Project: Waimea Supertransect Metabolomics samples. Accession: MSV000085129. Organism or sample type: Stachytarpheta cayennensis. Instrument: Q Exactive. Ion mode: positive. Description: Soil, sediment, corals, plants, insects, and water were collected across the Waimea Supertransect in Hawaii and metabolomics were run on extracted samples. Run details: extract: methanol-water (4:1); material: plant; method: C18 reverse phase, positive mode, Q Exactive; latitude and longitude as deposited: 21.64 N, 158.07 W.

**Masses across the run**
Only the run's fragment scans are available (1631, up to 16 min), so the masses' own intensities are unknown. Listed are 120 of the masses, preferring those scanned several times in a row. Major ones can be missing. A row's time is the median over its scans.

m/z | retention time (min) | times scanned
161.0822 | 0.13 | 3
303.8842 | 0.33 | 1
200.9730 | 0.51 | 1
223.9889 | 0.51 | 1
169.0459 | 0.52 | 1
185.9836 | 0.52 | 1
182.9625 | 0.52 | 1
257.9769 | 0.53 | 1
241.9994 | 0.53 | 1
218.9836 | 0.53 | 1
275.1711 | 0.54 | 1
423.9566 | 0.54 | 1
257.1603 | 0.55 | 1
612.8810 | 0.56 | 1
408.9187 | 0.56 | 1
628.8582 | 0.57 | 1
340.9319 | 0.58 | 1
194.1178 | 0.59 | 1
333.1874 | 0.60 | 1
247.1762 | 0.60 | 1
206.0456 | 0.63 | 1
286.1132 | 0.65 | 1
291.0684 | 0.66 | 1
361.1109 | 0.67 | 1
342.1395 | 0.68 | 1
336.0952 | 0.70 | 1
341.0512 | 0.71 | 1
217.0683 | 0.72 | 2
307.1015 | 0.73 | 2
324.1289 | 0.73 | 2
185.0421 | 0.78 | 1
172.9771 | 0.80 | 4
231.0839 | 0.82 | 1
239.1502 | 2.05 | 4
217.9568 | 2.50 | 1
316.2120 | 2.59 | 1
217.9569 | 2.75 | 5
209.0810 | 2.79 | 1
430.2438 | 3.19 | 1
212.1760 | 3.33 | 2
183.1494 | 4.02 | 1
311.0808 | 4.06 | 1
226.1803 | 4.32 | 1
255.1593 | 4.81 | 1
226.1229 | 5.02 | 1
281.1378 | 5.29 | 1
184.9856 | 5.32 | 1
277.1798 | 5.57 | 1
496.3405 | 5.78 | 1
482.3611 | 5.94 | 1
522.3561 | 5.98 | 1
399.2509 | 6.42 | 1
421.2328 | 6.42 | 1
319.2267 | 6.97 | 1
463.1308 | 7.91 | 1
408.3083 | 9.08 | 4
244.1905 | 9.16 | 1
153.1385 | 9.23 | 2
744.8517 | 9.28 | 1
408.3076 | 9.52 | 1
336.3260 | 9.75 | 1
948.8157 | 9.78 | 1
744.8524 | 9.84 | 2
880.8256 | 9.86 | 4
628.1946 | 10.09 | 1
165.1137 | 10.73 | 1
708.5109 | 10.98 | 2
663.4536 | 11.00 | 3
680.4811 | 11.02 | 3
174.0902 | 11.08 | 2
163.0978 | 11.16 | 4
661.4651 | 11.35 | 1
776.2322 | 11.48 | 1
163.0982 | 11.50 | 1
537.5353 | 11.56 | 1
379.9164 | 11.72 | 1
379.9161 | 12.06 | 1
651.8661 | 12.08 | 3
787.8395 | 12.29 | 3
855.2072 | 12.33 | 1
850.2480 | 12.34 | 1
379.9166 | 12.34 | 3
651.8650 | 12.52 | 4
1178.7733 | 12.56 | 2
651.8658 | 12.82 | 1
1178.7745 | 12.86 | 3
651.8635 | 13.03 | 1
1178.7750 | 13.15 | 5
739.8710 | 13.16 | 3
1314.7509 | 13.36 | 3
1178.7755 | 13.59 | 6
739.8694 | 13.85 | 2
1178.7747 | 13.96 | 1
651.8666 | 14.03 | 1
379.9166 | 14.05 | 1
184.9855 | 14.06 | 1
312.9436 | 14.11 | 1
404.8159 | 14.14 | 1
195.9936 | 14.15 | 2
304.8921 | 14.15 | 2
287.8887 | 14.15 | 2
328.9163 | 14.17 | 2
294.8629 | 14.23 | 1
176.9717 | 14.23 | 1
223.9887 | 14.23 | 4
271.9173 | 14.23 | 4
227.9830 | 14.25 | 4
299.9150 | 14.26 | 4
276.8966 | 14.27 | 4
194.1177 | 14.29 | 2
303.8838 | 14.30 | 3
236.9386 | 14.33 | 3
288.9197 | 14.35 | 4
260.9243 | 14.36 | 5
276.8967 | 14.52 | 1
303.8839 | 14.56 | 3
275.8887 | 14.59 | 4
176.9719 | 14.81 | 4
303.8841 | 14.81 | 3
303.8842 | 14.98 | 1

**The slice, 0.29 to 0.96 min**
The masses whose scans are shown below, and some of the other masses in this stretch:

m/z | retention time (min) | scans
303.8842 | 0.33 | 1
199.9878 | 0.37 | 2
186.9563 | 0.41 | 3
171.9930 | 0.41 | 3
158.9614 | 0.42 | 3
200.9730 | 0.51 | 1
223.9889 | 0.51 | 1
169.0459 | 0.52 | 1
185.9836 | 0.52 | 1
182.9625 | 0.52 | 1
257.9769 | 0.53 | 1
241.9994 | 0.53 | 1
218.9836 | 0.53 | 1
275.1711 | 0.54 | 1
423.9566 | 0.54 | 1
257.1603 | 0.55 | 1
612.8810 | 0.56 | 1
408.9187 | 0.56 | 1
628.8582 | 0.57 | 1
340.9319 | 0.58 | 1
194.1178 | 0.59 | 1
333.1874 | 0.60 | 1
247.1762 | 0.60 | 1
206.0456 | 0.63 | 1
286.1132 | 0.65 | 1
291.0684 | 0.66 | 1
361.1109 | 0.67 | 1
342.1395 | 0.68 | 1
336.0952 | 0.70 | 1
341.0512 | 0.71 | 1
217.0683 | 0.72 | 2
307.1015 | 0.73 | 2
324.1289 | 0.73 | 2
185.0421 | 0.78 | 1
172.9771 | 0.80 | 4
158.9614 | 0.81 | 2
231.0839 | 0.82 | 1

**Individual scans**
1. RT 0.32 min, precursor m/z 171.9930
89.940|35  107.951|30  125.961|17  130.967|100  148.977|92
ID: Likely inorganic or metal-containing ion. Confidence 0.80.

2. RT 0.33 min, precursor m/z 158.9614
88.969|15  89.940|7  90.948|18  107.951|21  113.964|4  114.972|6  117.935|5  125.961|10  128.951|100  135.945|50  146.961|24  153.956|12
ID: Likely salt cluster ion. Confidence 0.80.

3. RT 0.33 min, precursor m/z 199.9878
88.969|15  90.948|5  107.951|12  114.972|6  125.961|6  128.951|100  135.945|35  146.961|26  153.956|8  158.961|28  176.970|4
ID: Likely inorganic or metal-containing ion. Confidence 0.80.

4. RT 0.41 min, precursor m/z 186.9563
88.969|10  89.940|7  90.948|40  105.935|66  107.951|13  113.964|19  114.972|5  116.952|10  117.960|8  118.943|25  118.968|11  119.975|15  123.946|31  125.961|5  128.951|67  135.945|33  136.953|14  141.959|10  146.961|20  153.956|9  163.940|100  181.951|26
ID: Likely inorganic or metal-containing ion. Confidence 0.80.

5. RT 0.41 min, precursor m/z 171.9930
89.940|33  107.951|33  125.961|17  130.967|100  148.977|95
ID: Likely inorganic or metal-containing ion. Confidence 0.80.

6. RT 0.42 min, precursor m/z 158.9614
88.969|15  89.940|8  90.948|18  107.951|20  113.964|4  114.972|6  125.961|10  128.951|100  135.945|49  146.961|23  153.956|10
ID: Likely salt cluster ion. Confidence 0.80.

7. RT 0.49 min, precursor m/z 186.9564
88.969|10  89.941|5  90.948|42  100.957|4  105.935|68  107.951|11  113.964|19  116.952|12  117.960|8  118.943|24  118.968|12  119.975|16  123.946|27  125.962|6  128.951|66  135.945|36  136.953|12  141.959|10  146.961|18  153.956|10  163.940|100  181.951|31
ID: Likely inorganic or metal-containing ion. Confidence 0.80.

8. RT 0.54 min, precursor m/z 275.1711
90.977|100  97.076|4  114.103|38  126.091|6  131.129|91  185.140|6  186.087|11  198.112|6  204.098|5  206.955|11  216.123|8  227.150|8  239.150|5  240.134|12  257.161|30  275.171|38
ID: Tentative composition C11H23N4O4+. Confidence 0.77.
Annotated peaks: 275.171 = precursor | 257.161 = C11H21N4O3+ (loss of H2O) | 240.134 = C11H18N3O3+ (loss of H2O + NH3) | 239.150 = C11H19N4O2+ (loss of 2 H2O) | 227.150 = C10H19N4O2+ (loss of CH4O2) | 216.123 = C10H18NO4+ (loss of CH5N3) | 204.098 = C7H14N3O4+ (loss of C4H9N) | 198.112 = C10H16NO3+ (loss of CH7N3O) | 186.087 = C7H12N3O3+ (loss of C4H11NO) | 185.140 = C8H17N4O+ (loss of C3H6O3) | 131.129 = C5H15N4+ | 126.091 = C7H12NO+ | 114.103 = C5H12N3+ | 97.076 = C5H9N2+

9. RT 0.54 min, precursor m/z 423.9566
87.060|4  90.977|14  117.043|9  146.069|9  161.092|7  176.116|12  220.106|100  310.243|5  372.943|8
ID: Likely inorganic or metal-containing ion. This scan alone may not settle the call. Confidence 0.61.

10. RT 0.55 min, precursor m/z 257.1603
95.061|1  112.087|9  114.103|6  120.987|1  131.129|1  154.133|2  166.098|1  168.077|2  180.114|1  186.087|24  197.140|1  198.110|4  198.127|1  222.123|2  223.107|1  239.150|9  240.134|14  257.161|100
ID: Tentative composition C11H21N4O3+. Confidence 0.54.
Annotated peaks: 257.161 = precursor | 240.134 = C11H18N3O3+ (loss of NH3) | 239.150 = C11H19N4O2+ (loss of H2O) | 197.140 = C9H17N4O+ (loss of C2H4O2) | 186.087 = C7H12N3O3+ (loss of C4H9N) | 180.114 = C9H14N3O+ (loss of C2H7NO2) | 168.077 = C7H10N3O2+ (loss of C4H11NO) | 166.098 = C8H12N3O+ (loss of C3H9NO2) | 154.133 = C8H16N3+ | 131.129 = C5H15N4+ | 114.103 = C5H12N3+ | 112.087 = C5H10N3+ | 95.061 = C5H7N2+

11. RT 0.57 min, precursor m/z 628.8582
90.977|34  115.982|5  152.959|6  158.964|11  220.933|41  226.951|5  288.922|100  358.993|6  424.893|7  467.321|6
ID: Likely inorganic or metal-containing ion. Confidence 0.80.

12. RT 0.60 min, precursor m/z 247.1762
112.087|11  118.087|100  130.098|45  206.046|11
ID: Tentative formulas, best first: C10H23N4O3+ 0.63. The first would be C10H22N4O3 as [M+H]+. Assuming C10H23N4O3+: fragments: 130.098 C5H12N3O+, 118.087 C5H12NO2+, 112.087 C5H10N3+. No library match.

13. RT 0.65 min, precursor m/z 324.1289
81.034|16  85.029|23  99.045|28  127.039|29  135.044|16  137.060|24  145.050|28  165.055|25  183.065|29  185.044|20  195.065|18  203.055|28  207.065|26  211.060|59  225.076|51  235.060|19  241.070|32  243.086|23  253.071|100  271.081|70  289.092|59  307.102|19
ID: Ion C12H22NO9+, likely [M+NH4]+ of C12H18O9; structure open. Confidence 0.96.
Annotated peaks: 307.102 = C12H19O9+ (loss of NH3) | 289.092 = C12H17O8+ (loss of H2O + NH3) | 271.081 = C12H15O7+ (loss of 2 H2O + NH3) | 253.071 = C12H13O6+ | 243.086 = C11H15O6+ | 241.070 = C11H13O6+ | 235.060 = C12H11O5+ | 225.076 = C11H13O5+ | 211.060 = C10H11O5+ | 207.065 = C11H11O4+ | 203.055 = C8H11O6+ | 195.065 = C10H11O4+ | 183.065 = C9H11O4+ | 165.055 = C9H9O3+ | 145.050 = C6H9O4+ | 137.060 = C8H9O2+ | 135.044 = C8H7O2+ | 127.039 = C6H7O3+ | 99.045 = C5H7O2+ | 85.029 = C4H5O2+ | 81.034 = C5H5O+

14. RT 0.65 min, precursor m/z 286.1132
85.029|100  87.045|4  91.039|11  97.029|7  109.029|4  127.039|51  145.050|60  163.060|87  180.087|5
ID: Ion C9H20NO9+, likely [M+NH4]+ of C9H16O9; structure open. Confidence 0.98.
Annotated peaks: 180.087 = C6H14NO5+ | 163.060 = C6H11O5+ | 145.050 = C6H9O4+ | 127.039 = C6H7O3+ | 109.029 = C6H5O2+ | 97.029 = C5H5O2+ | 91.039 = C3H7O3+ | 87.045 = C4H7O2+ | 85.029 = C4H5O2+

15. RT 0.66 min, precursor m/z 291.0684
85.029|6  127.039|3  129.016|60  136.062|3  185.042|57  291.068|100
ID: Comes out with scan 14, and the two masses fit one molecule, C9H16O9, as [M+NH4]+ there and [M+Na]+ here. So this ion is probably C9H16NaO9+.
Annotated peaks: 291.068 = precursor | 185.042 = C6H10NaO5+ | 129.016 = C3H6NaO4+ | 127.039 = C6H7O3+ | 85.029 = C4H5O2+
Structure candidates for C9H16O9 [M+Na]+, most likely first: 2-(beta-mannosyl)-glyceric acid, O=C(O)C(CO)OC1OC(CO)C(O)C(O)C1O: 0.16 | beta-mannosylglycerate, O=C(OC1OC(CO)C(O)C(O)C1O)C(O)CO: 0.04 | not listed: 0.80

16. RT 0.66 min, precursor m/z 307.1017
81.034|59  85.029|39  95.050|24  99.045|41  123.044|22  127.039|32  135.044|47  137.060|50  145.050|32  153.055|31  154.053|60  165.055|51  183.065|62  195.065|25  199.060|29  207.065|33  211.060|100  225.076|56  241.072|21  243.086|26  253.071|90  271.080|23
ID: Elutes with scan 13, and together they fit one molecule, C12H18O9, as [M+NH4]+ there and [M+H]+ here. The ion is then C12H19O9+.
Annotated peaks: 253.071 = C12H13O6+ (loss of 3 H2O) | 241.072 = C11H13O6+ | 225.076 = C11H13O5+ | 211.060 = C10H11O5+ | 207.065 = C11H11O4+ | 199.060 = C9H11O5+ | 195.065 = C10H11O4+ | 183.065 = C9H11O4+ | 165.055 = C9H9O3+ | 153.055 = C8H9O3+ | 145.050 = C6H9O4+ | 137.060 = C8H9O2+ | 135.044 = C8H7O2+ | 127.039 = C6H7O3+ | 123.044 = C7H7O2+ | 99.045 = C5H7O2+ | 95.050 = C6H7O+ | 85.029 = C4H5O2+ | 81.034 = C5H5O+

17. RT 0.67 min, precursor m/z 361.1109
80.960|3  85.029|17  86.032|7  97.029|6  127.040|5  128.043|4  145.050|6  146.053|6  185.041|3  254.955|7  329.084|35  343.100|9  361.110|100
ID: Tentative composition C13H22NaO10+. Confidence 0.89.
Annotated peaks: 361.110 = precursor | 343.100 = C13H20NaO9+ (loss of H2O) | 329.084 = C12H18NaO9+ (loss of CH4O) | 145.050 = C6H9O4+ | 127.040 = C6H7O3+ | 97.029 = C5H5O2+ | 85.029 = C4H5O2+

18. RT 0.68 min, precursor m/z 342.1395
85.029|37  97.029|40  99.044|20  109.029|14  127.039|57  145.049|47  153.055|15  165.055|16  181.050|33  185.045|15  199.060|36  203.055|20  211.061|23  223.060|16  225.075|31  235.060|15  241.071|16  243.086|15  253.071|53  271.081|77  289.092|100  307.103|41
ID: Ion C12H24NO10+, likely [M+NH4]+ of C12H20O10; structure open. Confidence 0.95.
Annotated peaks: 307.103 = C12H19O9+ (loss of H2O + NH3) | 289.092 = C12H17O8+ (loss of 2 H2O + NH3) | 271.081 = C12H15O7+ | 253.071 = C12H13O6+ | 243.086 = C11H15O6+ | 241.071 = C11H13O6+ | 225.075 = C11H13O5+ | 223.060 = C11H11O5+ | 211.061 = C10H11O5+ | 199.060 = C9H11O5+ | 185.045 = C8H9O5+ | 181.050 = C9H9O4+ | 165.055 = C9H9O3+ | 153.055 = C8H9O3+ | 145.049 = C6H9O4+ | 127.039 = C6H7O3+ | 109.029 = C6H5O2+ | 99.044 = C5H7O2+ | 97.029 = C5H5O2+ | 85.029 = C4H5O2+

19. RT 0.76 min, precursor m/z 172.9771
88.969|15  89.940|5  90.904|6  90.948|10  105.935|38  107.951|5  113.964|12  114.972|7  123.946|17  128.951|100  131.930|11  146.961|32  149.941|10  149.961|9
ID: Likely inorganic or metal-containing ion. Confidence 0.80.

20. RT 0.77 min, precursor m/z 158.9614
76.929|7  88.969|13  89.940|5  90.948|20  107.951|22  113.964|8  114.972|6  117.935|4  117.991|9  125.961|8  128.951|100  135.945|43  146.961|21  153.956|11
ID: Likely salt cluster ion. Confidence 0.80.

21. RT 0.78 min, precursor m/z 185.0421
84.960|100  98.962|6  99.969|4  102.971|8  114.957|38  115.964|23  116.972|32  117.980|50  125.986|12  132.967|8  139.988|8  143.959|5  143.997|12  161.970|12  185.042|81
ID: Tentative composition C6H10NaO5+. Possibly formed in the source. Much of the strong signal is not assigned to this ion.

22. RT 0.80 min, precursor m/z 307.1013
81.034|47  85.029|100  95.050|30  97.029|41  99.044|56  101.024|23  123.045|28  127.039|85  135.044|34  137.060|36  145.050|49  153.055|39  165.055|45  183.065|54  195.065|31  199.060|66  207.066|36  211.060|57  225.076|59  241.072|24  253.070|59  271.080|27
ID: Elutes with scan 13, and the two masses fit one molecule, C12H18O9, as [M+NH4]+ there and [M+H]+ here. Without that clue: Neutral losses: 3 H2O to 253.070, C6H10O5 to 145.050, C6H12O6 to 127.039. Tentative formulas, best first: C12H19O9+ 0.75. Assuming C12H19O9+: assigned product ions: 241.072 C11H13O6+, 225.076 C11H13O5+, 211.060 C10H11O5+, 207.066 C11H11O4+, 199.060 C9H11O5+, 195.065 C10H11O4+, 183.065 C9H11O4+, 165.055 C9H9O3+, 153.055 C8H9O3+, 145.050 C6H9O4+, 137.060 C8H9O2+, 135.044 C8H7O2+, 127.039 C6H7O3+, 123.045 C7H7O2+, 101.024 C4H5O3+, 99.044 C5H7O2+, 97.029 C5H5O2+, 95.050 C6H7O+, 85.029 C4H5O2+, 81.034 C5H5O+. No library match.

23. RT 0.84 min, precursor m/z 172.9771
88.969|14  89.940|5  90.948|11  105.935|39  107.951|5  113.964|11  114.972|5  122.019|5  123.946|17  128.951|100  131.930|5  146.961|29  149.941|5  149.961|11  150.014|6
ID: Likely inorganic or metal-containing ion. Confidence 0.80.

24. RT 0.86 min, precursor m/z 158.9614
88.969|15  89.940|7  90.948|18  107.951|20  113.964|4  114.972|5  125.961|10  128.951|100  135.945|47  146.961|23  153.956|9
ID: Likely salt cluster ion. Confidence 0.80.

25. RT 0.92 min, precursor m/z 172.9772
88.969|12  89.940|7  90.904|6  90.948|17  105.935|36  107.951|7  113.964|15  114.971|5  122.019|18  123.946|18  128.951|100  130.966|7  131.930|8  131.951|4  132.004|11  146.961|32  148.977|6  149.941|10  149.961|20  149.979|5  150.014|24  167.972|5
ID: Likely inorganic or metal-containing ion. Confidence 0.80.

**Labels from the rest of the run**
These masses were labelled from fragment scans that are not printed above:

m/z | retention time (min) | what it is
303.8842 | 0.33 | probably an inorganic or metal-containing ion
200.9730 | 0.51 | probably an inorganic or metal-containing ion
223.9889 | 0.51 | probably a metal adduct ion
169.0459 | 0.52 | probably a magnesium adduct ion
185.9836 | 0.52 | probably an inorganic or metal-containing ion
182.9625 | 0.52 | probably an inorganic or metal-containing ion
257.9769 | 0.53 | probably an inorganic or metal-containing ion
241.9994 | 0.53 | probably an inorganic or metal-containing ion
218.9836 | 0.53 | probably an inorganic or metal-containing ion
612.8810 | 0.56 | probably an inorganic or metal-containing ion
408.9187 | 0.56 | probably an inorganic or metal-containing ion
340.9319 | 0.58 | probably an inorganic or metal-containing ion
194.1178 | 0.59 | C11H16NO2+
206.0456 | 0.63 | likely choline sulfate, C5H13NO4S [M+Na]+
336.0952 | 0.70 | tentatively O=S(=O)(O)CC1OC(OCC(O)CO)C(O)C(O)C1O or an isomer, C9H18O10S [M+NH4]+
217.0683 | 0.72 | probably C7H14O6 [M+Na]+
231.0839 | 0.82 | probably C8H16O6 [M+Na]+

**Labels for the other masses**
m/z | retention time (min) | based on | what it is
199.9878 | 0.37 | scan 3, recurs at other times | probably an inorganic or metal-containing ion (perhaps background, or a peak's tail)
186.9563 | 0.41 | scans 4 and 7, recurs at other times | probably an inorganic or metal-containing ion (perhaps background, or a peak's tail)
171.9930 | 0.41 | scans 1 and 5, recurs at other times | probably an inorganic or metal-containing ion (perhaps background, or a peak's tail)
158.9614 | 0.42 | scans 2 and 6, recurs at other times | probably a salt cluster ion (perhaps background, or a peak's tail)
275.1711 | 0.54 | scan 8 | tentatively C11H23N4O4+
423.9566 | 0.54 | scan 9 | probably an inorganic or metal-containing ion
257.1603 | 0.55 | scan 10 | tentatively C11H21N4O3+
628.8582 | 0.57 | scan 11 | probably an inorganic or metal-containing ion
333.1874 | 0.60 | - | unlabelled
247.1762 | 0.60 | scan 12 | unlabelled
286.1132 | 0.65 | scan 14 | probably C9H16O9 [M+NH4]+
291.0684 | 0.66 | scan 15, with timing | probably [M+Na]+ of the molecule that gives 286.1132 (C9H16O9)
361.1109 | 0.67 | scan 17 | tentatively C13H22NaO10+
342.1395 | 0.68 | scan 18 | probably C12H20O10 [M+NH4]+
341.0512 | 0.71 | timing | probably [M+Na]+ of the molecule that gives 336.0952 (tentatively O=S(=O)(O)CC1OC(OCC(O)CO)C(O)C(O)C1O or an isomer)
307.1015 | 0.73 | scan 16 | probably C12H19O9+
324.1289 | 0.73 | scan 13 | probably C12H18O9 [M+NH4]+
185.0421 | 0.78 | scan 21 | tentatively C6H10NaO5+ (the spectrum may be mixed)
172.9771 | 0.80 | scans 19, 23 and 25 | probably an inorganic or metal-containing ion
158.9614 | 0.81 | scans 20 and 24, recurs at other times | probably a salt cluster ion (perhaps background, or a peak's tail)

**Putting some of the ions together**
- At 0.65 min, 2 masses probably come from one molecule, C9H16O9: 286.1132 [M+NH4]+ and 291.0684 [M+Na]+.
- At 0.70 min, 2 masses probably come from one molecule, tentatively O=S(=O)(O)CC1OC(OCC(O)CO)C(O)C(O)C1O or an isomer (C9H18O10S): 336.0952 [M+NH4]+ and 341.0512 [M+Na]+.